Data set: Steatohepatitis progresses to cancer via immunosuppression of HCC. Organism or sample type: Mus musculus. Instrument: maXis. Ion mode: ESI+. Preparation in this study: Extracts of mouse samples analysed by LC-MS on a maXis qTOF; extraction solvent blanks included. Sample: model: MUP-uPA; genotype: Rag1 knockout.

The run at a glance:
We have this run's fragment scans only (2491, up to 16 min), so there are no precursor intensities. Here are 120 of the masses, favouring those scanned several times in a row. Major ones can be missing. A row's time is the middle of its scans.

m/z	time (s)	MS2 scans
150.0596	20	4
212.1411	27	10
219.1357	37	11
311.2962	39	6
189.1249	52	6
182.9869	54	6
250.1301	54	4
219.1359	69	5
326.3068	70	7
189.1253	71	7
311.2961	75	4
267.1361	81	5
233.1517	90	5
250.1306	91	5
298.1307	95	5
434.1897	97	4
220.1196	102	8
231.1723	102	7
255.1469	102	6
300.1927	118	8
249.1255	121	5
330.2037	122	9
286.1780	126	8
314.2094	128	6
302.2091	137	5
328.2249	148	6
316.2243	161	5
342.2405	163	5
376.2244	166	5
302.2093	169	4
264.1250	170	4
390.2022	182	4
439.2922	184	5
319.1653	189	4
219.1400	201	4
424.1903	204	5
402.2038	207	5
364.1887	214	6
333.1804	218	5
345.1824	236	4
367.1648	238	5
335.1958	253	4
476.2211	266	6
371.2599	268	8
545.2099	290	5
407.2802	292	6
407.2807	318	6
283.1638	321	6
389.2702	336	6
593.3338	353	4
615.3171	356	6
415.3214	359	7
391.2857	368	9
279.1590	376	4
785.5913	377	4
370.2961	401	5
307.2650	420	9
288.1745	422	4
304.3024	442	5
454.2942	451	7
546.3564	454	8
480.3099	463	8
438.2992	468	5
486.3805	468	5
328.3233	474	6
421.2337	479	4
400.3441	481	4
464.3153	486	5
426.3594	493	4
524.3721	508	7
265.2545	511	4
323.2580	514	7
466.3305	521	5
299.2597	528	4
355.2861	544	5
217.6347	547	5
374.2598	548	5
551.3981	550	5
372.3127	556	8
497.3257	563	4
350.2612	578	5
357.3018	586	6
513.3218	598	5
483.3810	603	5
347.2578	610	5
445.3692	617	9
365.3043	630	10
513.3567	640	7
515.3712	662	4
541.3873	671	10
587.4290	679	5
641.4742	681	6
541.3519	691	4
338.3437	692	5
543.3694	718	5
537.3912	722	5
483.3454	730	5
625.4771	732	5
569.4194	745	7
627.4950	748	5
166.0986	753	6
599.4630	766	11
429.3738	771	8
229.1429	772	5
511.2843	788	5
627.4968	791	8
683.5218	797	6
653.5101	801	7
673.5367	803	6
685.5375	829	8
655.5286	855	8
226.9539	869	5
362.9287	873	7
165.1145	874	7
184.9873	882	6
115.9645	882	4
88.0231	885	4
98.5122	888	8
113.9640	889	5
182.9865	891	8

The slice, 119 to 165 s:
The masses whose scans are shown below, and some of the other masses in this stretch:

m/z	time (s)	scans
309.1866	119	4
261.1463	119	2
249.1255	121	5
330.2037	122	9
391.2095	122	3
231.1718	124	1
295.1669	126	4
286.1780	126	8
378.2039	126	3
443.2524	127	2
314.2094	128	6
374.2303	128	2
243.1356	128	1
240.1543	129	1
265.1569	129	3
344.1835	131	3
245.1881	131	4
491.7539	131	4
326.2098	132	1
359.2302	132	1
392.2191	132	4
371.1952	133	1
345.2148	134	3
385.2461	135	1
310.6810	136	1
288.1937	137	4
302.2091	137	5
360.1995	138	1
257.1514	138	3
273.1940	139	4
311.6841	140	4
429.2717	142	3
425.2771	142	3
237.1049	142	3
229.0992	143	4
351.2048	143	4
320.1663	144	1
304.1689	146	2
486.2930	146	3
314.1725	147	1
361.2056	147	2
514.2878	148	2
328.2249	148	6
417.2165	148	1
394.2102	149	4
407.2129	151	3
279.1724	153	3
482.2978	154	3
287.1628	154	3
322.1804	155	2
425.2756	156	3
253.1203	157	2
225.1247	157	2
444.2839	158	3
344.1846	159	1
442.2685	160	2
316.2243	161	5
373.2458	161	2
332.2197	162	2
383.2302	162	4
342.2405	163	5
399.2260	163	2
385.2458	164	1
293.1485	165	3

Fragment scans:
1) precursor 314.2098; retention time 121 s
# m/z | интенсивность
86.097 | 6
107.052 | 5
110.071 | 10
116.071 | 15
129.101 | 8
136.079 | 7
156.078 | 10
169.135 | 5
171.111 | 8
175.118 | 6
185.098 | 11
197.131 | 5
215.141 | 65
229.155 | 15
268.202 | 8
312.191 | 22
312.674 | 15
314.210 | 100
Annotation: Ion formula probably C15H28N3O4+. This scan alone may not settle the call. Confidence 0.75.
Assigned peaks:
314.210: C15H28N3O4+ (precursor)
268.202: C14H26N3O2+ (CH2O2 lost)
229.155: C11H21N2O3+ (C4H7NO lost)
215.141: C10H19N2O3+ (C5H9NO lost)
197.131: C10H17N2O2+
185.098: C13H13O+
169.135: C9H17N2O+
156.078: C6H10N3O2+
116.071: C5H10NO2+
110.071: C5H8N3+
86.097: C5H12N+

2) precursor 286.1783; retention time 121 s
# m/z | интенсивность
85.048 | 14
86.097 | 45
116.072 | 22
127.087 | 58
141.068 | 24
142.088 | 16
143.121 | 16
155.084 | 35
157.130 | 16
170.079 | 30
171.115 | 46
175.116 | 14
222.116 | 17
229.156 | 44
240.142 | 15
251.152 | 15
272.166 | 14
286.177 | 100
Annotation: Ion C13H24N3O4+, likely [M+H]+ of C13H23N3O4; structure open. This scan alone may not settle the call. Confidence 0.91.
Assigned peaks:
286.177: C13H24N3O4+ (precursor)
229.156: C11H21N2O3+ (C2H3NO lost)
222.116: C12H16NO3+
171.115: C8H15N2O2+
155.084: C7H11N2O2+
142.088: C7H12NO2+
141.068: C6H9N2O2+
127.087: C6H11N2O+
116.072: C5H10NO2+
86.097: C5H12N+

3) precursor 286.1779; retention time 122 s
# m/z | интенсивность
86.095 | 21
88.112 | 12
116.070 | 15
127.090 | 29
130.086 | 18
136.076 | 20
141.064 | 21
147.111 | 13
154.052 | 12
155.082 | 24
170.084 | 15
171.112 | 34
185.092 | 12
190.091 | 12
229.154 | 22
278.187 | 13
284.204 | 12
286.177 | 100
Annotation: Ion C13H24N3O4+, likely [M+H]+ of C13H23N3O4; structure open. This scan alone may not settle the call. Confidence 0.91.
Assigned peaks:
286.177: C13H24N3O4+ (precursor)
229.154: C11H21N2O3+ (C2H3NO lost)
185.092: C8H13N2O3+
171.112: C8H15N2O2+
170.084: C8H12NO3+
155.082: C7H11N2O2+
154.052: C7H8NO3+
136.076: C8H10NO+
130.086: C6H12NO2+
116.070: C5H10NO2+
88.112: C5H14N+
86.095: C5H12N+

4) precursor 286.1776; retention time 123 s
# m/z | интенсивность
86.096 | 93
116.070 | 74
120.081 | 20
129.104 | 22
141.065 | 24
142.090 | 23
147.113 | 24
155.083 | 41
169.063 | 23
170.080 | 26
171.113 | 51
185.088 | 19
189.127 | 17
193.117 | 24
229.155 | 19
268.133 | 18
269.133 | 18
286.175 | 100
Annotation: Ion C13H24N3O4+, likely [M+H]+ of C13H23N3O4; structure open. Confidence 0.79.
Assigned peaks:
286.175: C13H24N3O4+ (precursor)
229.155: C11H21N2O3+ (C2H3NO lost)
171.113: C8H15N2O2+
170.080: C8H12NO3+
169.063: C7H9N2O3+
155.083: C7H11N2O2+
147.113: C6H15N2O2+
141.065: C6H9N2O2+
129.104: C6H13N2O+
120.081: C8H10N+
116.070: C5H10NO2+
86.096: C5H12N+
Structure candidates for C13H23N3O4 [M+H]+, most likely first:
CC(C)CC(N)C(=O)NCC(=O)N1CCCC1C(=O)O: 0.38
Ile-Gly-Pro, CCC(C)C(N)C(=O)NCC(=O)N1CCCC1C(=O)O: 0.08
Gly-Ile-Pro, CCC(C)C(NC(=O)CN)C(=O)N1CCCC1C(=O)O: 0.07
Gly-Leu-Pro, CC(C)CC(NC(=O)CN)C(=O)N1CCCC1C(=O)O: 0.04
other: 0.43

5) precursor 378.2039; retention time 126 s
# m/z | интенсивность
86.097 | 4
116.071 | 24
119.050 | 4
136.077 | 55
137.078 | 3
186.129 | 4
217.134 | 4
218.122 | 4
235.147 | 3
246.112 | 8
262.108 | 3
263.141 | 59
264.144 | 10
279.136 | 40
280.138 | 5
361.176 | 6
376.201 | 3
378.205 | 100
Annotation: [M+H]+ of C19H27N3O5; a weak lead is Val-Tyr-Pro, CC(C)C(N)C(=O)NC(Cc1ccc(O)cc1)C(=O)N1CCCC1C(=O)O or something close to it. Confidence 0.52.
Assigned peaks:
361.176: C19H25N2O5+ (NH3 lost)
279.136: C14H19N2O4+ (C5H9NO lost)
263.141: C14H19N2O3+
262.108: C14H16NO4+
217.134: C13H17N2O+
186.129: C13H16N+
136.077: C8H10NO+
119.050: C8H7O+
116.071: C5H10NO2+
86.097: C5H12N+
Structure candidates for C19H27N3O5 [M+H]+, most likely first:
Val-Tyr-Pro, CC(C)C(N)C(=O)NC(Cc1ccc(O)cc1)C(=O)N1CCCC1C(=O)O: 0.13
NCCCCC(=O)NC(Cc1ccc(O)cc1)C(=O)N1CCCC1C(=O)O (in silico): 0.11
Tyr-Val-Pro, CC(C)C(NC(=O)C(N)Cc1ccc(O)cc1)C(=O)N1CCCC1C(=O)O: 0.07
other: 0.69

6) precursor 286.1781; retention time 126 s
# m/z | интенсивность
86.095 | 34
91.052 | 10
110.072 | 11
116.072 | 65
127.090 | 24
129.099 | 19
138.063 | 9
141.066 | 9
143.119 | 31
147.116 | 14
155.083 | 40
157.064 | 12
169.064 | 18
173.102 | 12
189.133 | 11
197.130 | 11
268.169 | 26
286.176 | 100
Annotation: Ion formula probably C13H24N3O4+. Confidence 0.58.
Assigned peaks:
286.176: C13H24N3O4+ (precursor)
268.169: C13H22N3O3+ (H2O lost)
197.130: C10H17N2O2+ (C3H7NO2 lost)
155.083: C7H11N2O2+
147.116: C11H15+
143.119: C7H15N2O+
141.066: C6H9N2O2+
116.072: C5H10NO2+
110.072: C5H8N3+
91.052: C2H7N2O2+
86.095: C5H12N+
Structure candidates for C13H23N3O4 [M+H]+, most likely first:
CC(C)CC(N)C(=O)NCC(=O)N1CCCC1C(=O)O: 0.21
Gly-Leu-Pro, CC(C)CC(NC(=O)CN)C(=O)N1CCCC1C(=O)O: 0.10
Ile-Gly-Pro, CCC(C)C(N)C(=O)NCC(=O)N1CCCC1C(=O)O: 0.10
Gly-Ile-Pro, CCC(C)C(NC(=O)CN)C(=O)N1CCCC1C(=O)O: 0.06
Val-Ala-Pro, CC(NC(=O)C(N)C(C)C)C(=O)N1CCCC1C(=O)O: 0.03
other: 0.50

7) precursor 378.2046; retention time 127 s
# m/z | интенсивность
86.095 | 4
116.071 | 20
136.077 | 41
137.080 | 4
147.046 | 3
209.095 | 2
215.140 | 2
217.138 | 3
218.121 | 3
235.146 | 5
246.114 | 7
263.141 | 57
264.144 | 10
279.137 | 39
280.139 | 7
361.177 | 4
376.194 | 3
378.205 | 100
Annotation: [M+H]+ of C19H27N3O5; a weak lead is Val-Tyr-Pro, CC(C)C(N)C(=O)NC(Cc1ccc(O)cc1)C(=O)N1CCCC1C(=O)O or something close to it. Confidence 0.52.
Assigned peaks:
378.205: C19H28N3O5+ (precursor)
361.177: C19H25N2O5+ (NH3 lost)
279.137: C14H19N2O4+ (C5H9NO lost)
263.141: C14H19N2O3+
246.114: C14H16NO3+
235.146: C13H19N2O2+
147.046: C9H7O2+
136.077: C8H10NO+
116.071: C5H10NO2+
86.095: C5H12N+
Structure candidates for C19H27N3O5 [M+H]+, most likely first:
Val-Tyr-Pro, CC(C)C(N)C(=O)NC(Cc1ccc(O)cc1)C(=O)N1CCCC1C(=O)O: 0.13
NCCCCC(=O)NC(Cc1ccc(O)cc1)C(=O)N1CCCC1C(=O)O (in silico): 0.11
Tyr-Val-Pro, CC(C)C(NC(=O)C(N)Cc1ccc(O)cc1)C(=O)N1CCCC1C(=O)O: 0.07
other: 0.69

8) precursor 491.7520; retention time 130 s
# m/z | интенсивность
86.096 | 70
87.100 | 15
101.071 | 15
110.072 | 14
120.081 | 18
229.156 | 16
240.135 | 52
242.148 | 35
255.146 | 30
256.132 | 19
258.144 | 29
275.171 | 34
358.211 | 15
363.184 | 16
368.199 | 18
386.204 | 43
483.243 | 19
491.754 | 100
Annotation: Low-mass fragments fit 101.071 C4H9N2O+, 86.096 C5H12N+. Commonly read as 86.096 (leucine or isoleucine immonium), though other structures fit. Formula: undetermined. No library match.

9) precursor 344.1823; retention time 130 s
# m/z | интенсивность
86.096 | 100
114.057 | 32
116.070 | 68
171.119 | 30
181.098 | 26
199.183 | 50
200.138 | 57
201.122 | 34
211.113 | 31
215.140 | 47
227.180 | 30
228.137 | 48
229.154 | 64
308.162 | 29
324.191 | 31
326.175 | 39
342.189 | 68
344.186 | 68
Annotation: Ion formula probably C15H26N3O6+. This scan alone may not settle the call. Confidence 0.79.
Assigned peaks:
344.186: C15H26N3O6+ (precursor)
326.175: C15H24N3O5+ (H2O lost)
308.162: C15H22N3O4+ (2 H2O lost)
229.154: C11H21N2O3+
228.137: C10H18N3O3+
215.140: C10H19N2O3+
201.122: C9H17N2O3+
199.183: C11H23N2O+
181.098: C9H13N2O2+
171.119: C13H15+
116.070: C5H10NO2+
114.057: C5H8NO2+
86.096: C5H12N+

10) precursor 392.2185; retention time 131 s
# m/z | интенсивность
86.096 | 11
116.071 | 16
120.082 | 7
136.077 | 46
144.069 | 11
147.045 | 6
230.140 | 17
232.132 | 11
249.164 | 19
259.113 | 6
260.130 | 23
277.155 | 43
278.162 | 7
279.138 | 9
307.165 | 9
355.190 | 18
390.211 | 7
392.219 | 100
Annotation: [M+H]+ of C20H29N3O5; a weak lead is Leu-Tyr-Pro, CC(C)CC(N)C(=O)NC(Cc1ccc(O)cc1)C(=O)N1CCCC1C(=O)O or something close to it. Confidence 0.50. Class: Carboxylic acids and derivatives. This scan alone may not settle the call.
Assigned peaks:
392.219: C20H30N3O5+ (precursor)
307.165: C16H23N2O4+ (C4H7NO lost)
277.155: C15H21N2O3+
260.130: C15H18NO3+
259.113: C19H15O+
249.164: C19H21+
230.140: C11H20NO4+
147.045: C9H7O2+
136.077: C8H10NO+
120.082: C8H10N+
116.071: C5H10NO2+
86.096: C5H12N+
Structure candidates for C20H29N3O5 [M+H]+, most likely first:
Leu-Tyr-Pro, CC(C)CC(N)C(=O)NC(Cc1ccc(O)cc1)C(=O)N1CCCC1C(=O)O: 0.06
Ile-Tyr-Pro, CCC(C)C(N)C(=O)NC(Cc1ccc(O)cc1)C(=O)N1CCCC1C(=O)O: 0.04
Tyr-Ile-Pro, CCC(C)C(NC(=O)C(N)Cc1ccc(O)cc1)C(=O)N1CCCC1C(=O)O: 0.03
Tyr-Leu-Pro, CC(C)CC(NC(=O)C(N)Cc1ccc(O)cc1)C(=O)N1CCCC1C(=O)O: 0.03
NCCCCCC(=O)NC(Cc1ccc(O)cc1)C(=O)N1CCCC1C(=O)O (in silico): 0.03
other: 0.81

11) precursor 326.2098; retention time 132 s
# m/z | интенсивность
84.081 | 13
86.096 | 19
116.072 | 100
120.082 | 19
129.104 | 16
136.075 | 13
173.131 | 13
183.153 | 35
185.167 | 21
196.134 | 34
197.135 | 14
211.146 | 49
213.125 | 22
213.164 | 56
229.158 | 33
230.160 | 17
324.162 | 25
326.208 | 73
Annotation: Ion C16H28N3O4+, likely [M+H]+ of C16H27N3O4; structure open. This scan alone may not settle the call. Confidence 0.82.
Assigned peaks:
326.208: C16H28N3O4+ (precursor)
229.158: C11H21N2O3+ (C5H7NO lost)
213.125: C10H17N2O3+
211.146: C11H19N2O2+
196.134: C11H18NO2+
185.167: C10H21N2O+
173.131: C8H17N2O2+
136.075: C8H10NO+
129.104: C6H13N2O+
120.082: C8H10N+
116.072: C5H10NO2+
86.096: C5H12N+
84.081: C5H10N+
Structure candidates for C16H27N3O4 [M+H]+, most likely first:
Pro-Pro-Ile, CCC(C)C(NC(=O)C1CCCN1C(=O)C1CCCN1)C(=O)O: 0.07
Pro-Ile-Pro, CCC(C)C(NC(=O)C1CCCN1)C(=O)N1CCCC1C(=O)O: 0.03
other: 0.90

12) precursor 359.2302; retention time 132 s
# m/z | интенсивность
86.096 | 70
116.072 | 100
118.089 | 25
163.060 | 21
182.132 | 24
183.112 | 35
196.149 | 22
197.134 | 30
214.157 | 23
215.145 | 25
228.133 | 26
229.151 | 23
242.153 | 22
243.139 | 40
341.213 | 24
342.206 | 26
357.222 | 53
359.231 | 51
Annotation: Ion C16H31N4O5+, likely [M+H]+ of C16H30N4O5; structure open. This scan alone may not settle the call. Confidence 0.92.
Assigned peaks:
359.231: C16H31N4O5+ (precursor)
342.206: C16H28N3O5+ (NH3 lost)
242.153: C11H20N3O3+
228.133: C10H18N3O3+
214.157: C10H20N3O2+
163.060: C6H11O5+
118.089: C5H12NO2+
116.072: C5H10NO2+
86.096: C5H12N+

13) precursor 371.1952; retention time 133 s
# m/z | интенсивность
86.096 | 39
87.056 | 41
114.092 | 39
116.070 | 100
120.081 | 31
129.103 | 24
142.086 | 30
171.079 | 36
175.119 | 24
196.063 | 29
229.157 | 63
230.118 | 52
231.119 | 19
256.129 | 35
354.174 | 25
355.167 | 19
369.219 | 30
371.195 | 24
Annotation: Low-mass fragments fit 116.070 C5H10NO2+, 87.056 C3H7N2O+, 86.096 C5H12N+. Commonly read as 86.096 (leucine or isoleucine immonium), though other structures fit. Formula: undetermined. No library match.

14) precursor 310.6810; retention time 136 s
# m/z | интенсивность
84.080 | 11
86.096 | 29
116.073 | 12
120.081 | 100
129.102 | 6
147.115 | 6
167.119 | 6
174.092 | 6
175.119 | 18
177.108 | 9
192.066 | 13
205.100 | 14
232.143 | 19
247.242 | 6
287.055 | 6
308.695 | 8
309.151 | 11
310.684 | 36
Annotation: Low-mass fragments fit 86.096 C5H12N+, 84.080 C5H10N+. Commonly read as 86.096 (leucine or isoleucine immonium), though other structures fit. Formula: undetermined. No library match.

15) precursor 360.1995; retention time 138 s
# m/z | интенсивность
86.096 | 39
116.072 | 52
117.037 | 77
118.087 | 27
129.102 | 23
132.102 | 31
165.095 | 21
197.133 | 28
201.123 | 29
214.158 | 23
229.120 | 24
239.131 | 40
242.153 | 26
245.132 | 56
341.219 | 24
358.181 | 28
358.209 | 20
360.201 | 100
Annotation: Low-mass fragments fit 118.087 C5H12NO2+, 116.072 C5H10NO2+, 86.096 C5H12N+. Commonly read as 86.096 (leucine or isoleucine immonium), though other structures fit. Formula: undetermined. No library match.

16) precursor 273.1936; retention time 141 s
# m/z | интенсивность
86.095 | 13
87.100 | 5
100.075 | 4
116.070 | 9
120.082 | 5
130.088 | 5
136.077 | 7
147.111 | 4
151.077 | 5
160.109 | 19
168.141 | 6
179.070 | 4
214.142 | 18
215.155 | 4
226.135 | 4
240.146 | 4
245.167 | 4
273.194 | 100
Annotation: Ion C12H25N4O3+, likely [M+H]+ of C12H24N4O3; structure open. This scan alone may not settle the call. Confidence 0.93.
Assigned peaks:
273.194: C12H25N4O3+ (precursor)
160.109: C6H14N3O2+
151.077: C9H11O2+
136.077: C8H10NO+
130.088: C6H12NO2+
120.082: C8H10N+
100.075: C5H10NO+
Structure candidates for C12H24N4O3 [M+H]+, most likely first:
CCC(C)C(NC(=O)CCCCNC(=N)N)C(=O)O (in silico): 0.11
CC(C)CC(NC(=O)CCCCNC(=N)N)C(=O)O (in silico): 0.07
other: 0.82

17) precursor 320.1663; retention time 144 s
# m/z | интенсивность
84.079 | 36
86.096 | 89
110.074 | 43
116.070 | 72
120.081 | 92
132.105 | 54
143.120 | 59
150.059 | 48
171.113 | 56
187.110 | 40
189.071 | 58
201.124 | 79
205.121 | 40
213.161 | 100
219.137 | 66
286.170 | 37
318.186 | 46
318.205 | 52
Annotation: Low-mass fragments fit 143.120 C7H15N2O+, 116.070 C5H10NO2+, 86.096 C5H12N+. Commonly read as 86.096 (leucine or isoleucine immonium), though other structures fit. Formula: undetermined. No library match.

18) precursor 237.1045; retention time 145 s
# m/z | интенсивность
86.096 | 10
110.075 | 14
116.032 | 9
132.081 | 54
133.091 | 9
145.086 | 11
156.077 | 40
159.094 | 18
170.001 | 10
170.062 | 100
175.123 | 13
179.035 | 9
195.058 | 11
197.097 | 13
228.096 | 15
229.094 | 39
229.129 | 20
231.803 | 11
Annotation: Mass differences fit C3H6 to 195.058. Low-mass fragments fit 86.096 C5H12N+. Formula: undetermined. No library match.

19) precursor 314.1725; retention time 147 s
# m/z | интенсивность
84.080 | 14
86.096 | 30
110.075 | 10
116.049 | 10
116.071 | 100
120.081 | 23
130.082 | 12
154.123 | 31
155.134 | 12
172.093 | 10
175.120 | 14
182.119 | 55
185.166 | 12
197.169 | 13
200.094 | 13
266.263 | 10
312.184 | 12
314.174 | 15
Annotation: Low-mass fragments fit 116.071 C5H10NO2+, 86.096 C5H12N+, 84.080 C5H10N+. Commonly read as 86.096 (leucine or isoleucine immonium), though other structures fit. Candidate ion formulas, none certain: C14H24N3O5+, score 0.20. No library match.

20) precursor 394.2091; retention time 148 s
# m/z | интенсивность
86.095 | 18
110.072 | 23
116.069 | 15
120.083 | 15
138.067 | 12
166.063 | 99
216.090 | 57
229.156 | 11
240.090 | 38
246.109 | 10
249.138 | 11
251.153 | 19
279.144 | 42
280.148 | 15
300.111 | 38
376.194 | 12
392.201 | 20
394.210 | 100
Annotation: Ion C18H28N5O5+, likely [M+H]+ of C18H27N5O5; structure open. Confidence 0.72.
Assigned peaks:
394.210: C18H28N5O5+ (precursor)
279.144: C13H19N4O3+
246.109: C9H16N3O5+
240.090: C11H14NO5+
229.156: C11H21N2O3+
166.063: C7H8N3O2+
138.067: C6H8N3O+
120.083: C8H10N+
110.072: C5H8N3+
86.095: C5H12N+

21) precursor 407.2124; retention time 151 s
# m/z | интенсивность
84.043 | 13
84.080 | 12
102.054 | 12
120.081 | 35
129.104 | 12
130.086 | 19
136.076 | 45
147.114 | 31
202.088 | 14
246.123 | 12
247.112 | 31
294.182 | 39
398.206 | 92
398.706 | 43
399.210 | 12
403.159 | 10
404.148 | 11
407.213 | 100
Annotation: Low-mass fragments fit 102.054 C4H8NO2+, 84.080 C5H10N+. Formula: undetermined. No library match.

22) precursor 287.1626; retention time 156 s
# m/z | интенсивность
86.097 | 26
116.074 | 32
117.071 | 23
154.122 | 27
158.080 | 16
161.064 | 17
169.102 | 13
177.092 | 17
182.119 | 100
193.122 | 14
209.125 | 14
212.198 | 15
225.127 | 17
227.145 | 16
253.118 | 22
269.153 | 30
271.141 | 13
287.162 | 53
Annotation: Mass differences fit H2O to 269.153. Low-mass fragments fit 86.097 C5H12N+. Commonly read as 86.097 (leucine or isoleucine immonium), though other structures fit. Formula: undetermined. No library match.

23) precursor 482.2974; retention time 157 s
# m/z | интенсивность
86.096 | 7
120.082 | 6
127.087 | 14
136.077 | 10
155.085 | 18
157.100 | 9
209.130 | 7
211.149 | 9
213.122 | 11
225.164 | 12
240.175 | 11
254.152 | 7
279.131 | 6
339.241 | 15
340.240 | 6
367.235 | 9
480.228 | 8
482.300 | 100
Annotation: Ion C23H40N5O6+, likely [M+H]+ of C23H39N5O6; structure open. Confidence 0.91. Class: Polypeptides. This scan alone may not settle the call.
Assigned peaks:
482.300: C23H40N5O6+ (precursor)
367.235: C18H31N4O4+
340.240: C21H30N3O+
279.131: C9H19N4O6+
225.164: C17H21+
211.149: C16H19+
209.130: C11H17N2O2+
155.085: C12H11+
136.077: C8H10NO+
127.087: C6H11N2O+
120.082: C8H10N+
86.096: C5H12N+

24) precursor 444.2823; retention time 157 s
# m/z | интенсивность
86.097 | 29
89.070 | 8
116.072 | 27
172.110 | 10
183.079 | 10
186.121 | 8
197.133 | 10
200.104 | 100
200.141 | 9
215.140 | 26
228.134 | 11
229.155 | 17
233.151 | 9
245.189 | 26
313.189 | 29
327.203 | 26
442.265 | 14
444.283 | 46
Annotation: Ion formula probably C20H38N5O6+. This scan alone may not settle the call. Confidence 0.78.
Assigned peaks:
444.283: C20H38N5O6+ (precursor)
327.203: C15H27N4O4+
233.151: C10H21N2O4+
229.155: C11H21N2O3+
228.134: C10H18N3O3+
215.140: C10H19N2O3+
200.141: C9H18N3O2+
200.104: C8H14N3O3+
197.133: C15H17+
183.079: C8H11N2O3+
116.072: C5H10NO2+
89.070: C3H9N2O+
86.097: C5H12N+
Structure candidates for C20H37N5O6 [M+H]+, most likely first:
CC(C)CC(NC(=O)C(NC(=O)CNC(=O)CN)C(C)C)C(=O)NC(C(=O)O)C(C)C: 0.07
CCC(C)C(NC(=O)C(NC(=O)C(NC(=O)C(N)CC(N)=O)C(C)C)C(C)C)C(=O)O (in silico): 0.03
other: 0.90

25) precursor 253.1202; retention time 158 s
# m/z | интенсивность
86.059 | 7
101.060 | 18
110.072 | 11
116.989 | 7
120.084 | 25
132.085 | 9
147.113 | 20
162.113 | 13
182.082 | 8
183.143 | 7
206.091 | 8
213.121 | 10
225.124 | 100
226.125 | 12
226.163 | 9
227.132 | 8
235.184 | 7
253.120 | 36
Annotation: Ion formula probably C12H17N2O4+. This scan alone may not settle the call. Confidence 0.51.
Assigned peaks:
253.120: C12H17N2O4+ (precursor)
225.124: C11H17N2O3+ (CO lost)
182.082: C9H12NO3+ (C3H5NO lost)
101.060: C5H9O2+
86.059: C4H8NO+

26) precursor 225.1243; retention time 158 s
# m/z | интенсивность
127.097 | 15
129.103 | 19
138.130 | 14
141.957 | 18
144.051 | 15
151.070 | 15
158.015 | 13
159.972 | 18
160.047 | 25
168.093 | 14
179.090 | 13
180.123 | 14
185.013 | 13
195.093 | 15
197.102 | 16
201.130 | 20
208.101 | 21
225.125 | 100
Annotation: Ion formula probably C11H17N2O3+. This ion alone may not settle the call. Much of the strong signal is not assigned to this ion.

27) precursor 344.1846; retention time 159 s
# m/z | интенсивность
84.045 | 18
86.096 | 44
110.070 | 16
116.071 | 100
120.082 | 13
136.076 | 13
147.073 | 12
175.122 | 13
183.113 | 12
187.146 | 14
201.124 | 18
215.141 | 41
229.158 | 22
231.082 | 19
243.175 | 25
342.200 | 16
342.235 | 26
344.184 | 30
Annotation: Mass differences fit C5H7NO3 to 215.141. Low-mass fragments fit 116.071 C5H10NO2+, 86.096 C5H12N+. Commonly read as 86.096 (leucine or isoleucine immonium), though other structures fit. Formula: undetermined. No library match.

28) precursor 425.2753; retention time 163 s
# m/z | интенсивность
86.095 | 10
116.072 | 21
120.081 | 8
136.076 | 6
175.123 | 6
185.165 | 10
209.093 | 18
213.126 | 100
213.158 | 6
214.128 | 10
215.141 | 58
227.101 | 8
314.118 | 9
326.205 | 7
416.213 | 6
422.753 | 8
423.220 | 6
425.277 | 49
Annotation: Ion formula probably C21H37N4O5+. This scan alone may not settle the call. Confidence 0.68.
Assigned peaks:
425.277: C21H37N4O5+ (precursor)
227.101: C10H15N2O4+
215.141: C10H19N2O3+
213.126: C10H17N2O3+
209.093: C10H13N2O3+
185.165: C10H21N2O+
175.123: C11H15N2+
136.076: C8H10NO+
120.081: C8H10N+
116.072: C5H10NO2+
86.095: C5H12N+

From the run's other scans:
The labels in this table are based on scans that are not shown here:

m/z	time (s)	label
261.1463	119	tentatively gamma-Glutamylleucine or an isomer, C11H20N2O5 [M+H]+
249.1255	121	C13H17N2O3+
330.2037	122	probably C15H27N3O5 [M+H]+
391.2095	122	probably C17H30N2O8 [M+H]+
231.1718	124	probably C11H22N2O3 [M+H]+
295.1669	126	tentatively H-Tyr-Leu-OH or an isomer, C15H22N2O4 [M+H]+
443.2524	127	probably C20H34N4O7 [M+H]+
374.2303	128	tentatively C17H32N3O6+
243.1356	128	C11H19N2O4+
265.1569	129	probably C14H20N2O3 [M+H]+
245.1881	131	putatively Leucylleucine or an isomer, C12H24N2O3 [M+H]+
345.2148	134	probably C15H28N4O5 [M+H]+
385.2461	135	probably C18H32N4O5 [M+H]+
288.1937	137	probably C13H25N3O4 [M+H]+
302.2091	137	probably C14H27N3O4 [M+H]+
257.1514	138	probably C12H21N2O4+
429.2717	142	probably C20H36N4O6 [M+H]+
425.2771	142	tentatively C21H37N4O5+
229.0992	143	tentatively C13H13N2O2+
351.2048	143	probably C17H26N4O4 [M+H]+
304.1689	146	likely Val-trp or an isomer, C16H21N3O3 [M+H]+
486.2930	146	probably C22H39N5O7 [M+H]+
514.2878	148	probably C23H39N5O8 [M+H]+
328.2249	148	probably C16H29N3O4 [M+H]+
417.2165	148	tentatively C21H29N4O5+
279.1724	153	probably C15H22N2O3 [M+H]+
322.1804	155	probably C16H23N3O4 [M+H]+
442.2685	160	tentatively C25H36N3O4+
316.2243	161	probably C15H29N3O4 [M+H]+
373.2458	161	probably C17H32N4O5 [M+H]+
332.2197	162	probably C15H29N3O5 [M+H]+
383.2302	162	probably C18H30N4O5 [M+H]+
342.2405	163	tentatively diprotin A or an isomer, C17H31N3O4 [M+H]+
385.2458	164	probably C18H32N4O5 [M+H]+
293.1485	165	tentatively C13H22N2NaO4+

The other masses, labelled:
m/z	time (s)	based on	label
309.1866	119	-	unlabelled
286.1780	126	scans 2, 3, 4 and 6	probably C13H23N3O4 [M+H]+
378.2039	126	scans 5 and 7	tentatively Val-Tyr-Pro or an isomer, C19H27N3O5 [M+H]+
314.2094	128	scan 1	tentatively C15H28N3O4+
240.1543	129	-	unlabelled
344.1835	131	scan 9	tentatively C15H26N3O6+
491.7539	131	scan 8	unlabelled
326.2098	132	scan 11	probably C16H27N3O4 [M+H]+
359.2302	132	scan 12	probably C16H30N4O5 [M+H]+
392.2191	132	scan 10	tentatively Leu-Tyr-Pro or an isomer, C20H29N3O5 [M+H]+
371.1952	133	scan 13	unlabelled
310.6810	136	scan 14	unlabelled
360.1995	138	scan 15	unlabelled
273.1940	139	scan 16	probably C12H24N4O3 [M+H]+
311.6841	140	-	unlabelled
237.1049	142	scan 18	unlabelled
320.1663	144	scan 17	unlabelled
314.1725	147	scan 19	unlabelled
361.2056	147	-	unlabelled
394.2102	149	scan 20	probably C18H27N5O5 [M+H]+
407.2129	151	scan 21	unlabelled
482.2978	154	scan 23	probably C23H39N5O6 [M+H]+
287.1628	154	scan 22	unlabelled
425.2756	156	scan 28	tentatively C21H37N4O5+
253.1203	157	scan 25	tentatively C12H17N2O4+
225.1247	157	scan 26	tentatively C11H17N2O3+ (the spectrum may be mixed)
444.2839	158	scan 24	tentatively C20H38N5O6+
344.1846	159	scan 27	unlabelled
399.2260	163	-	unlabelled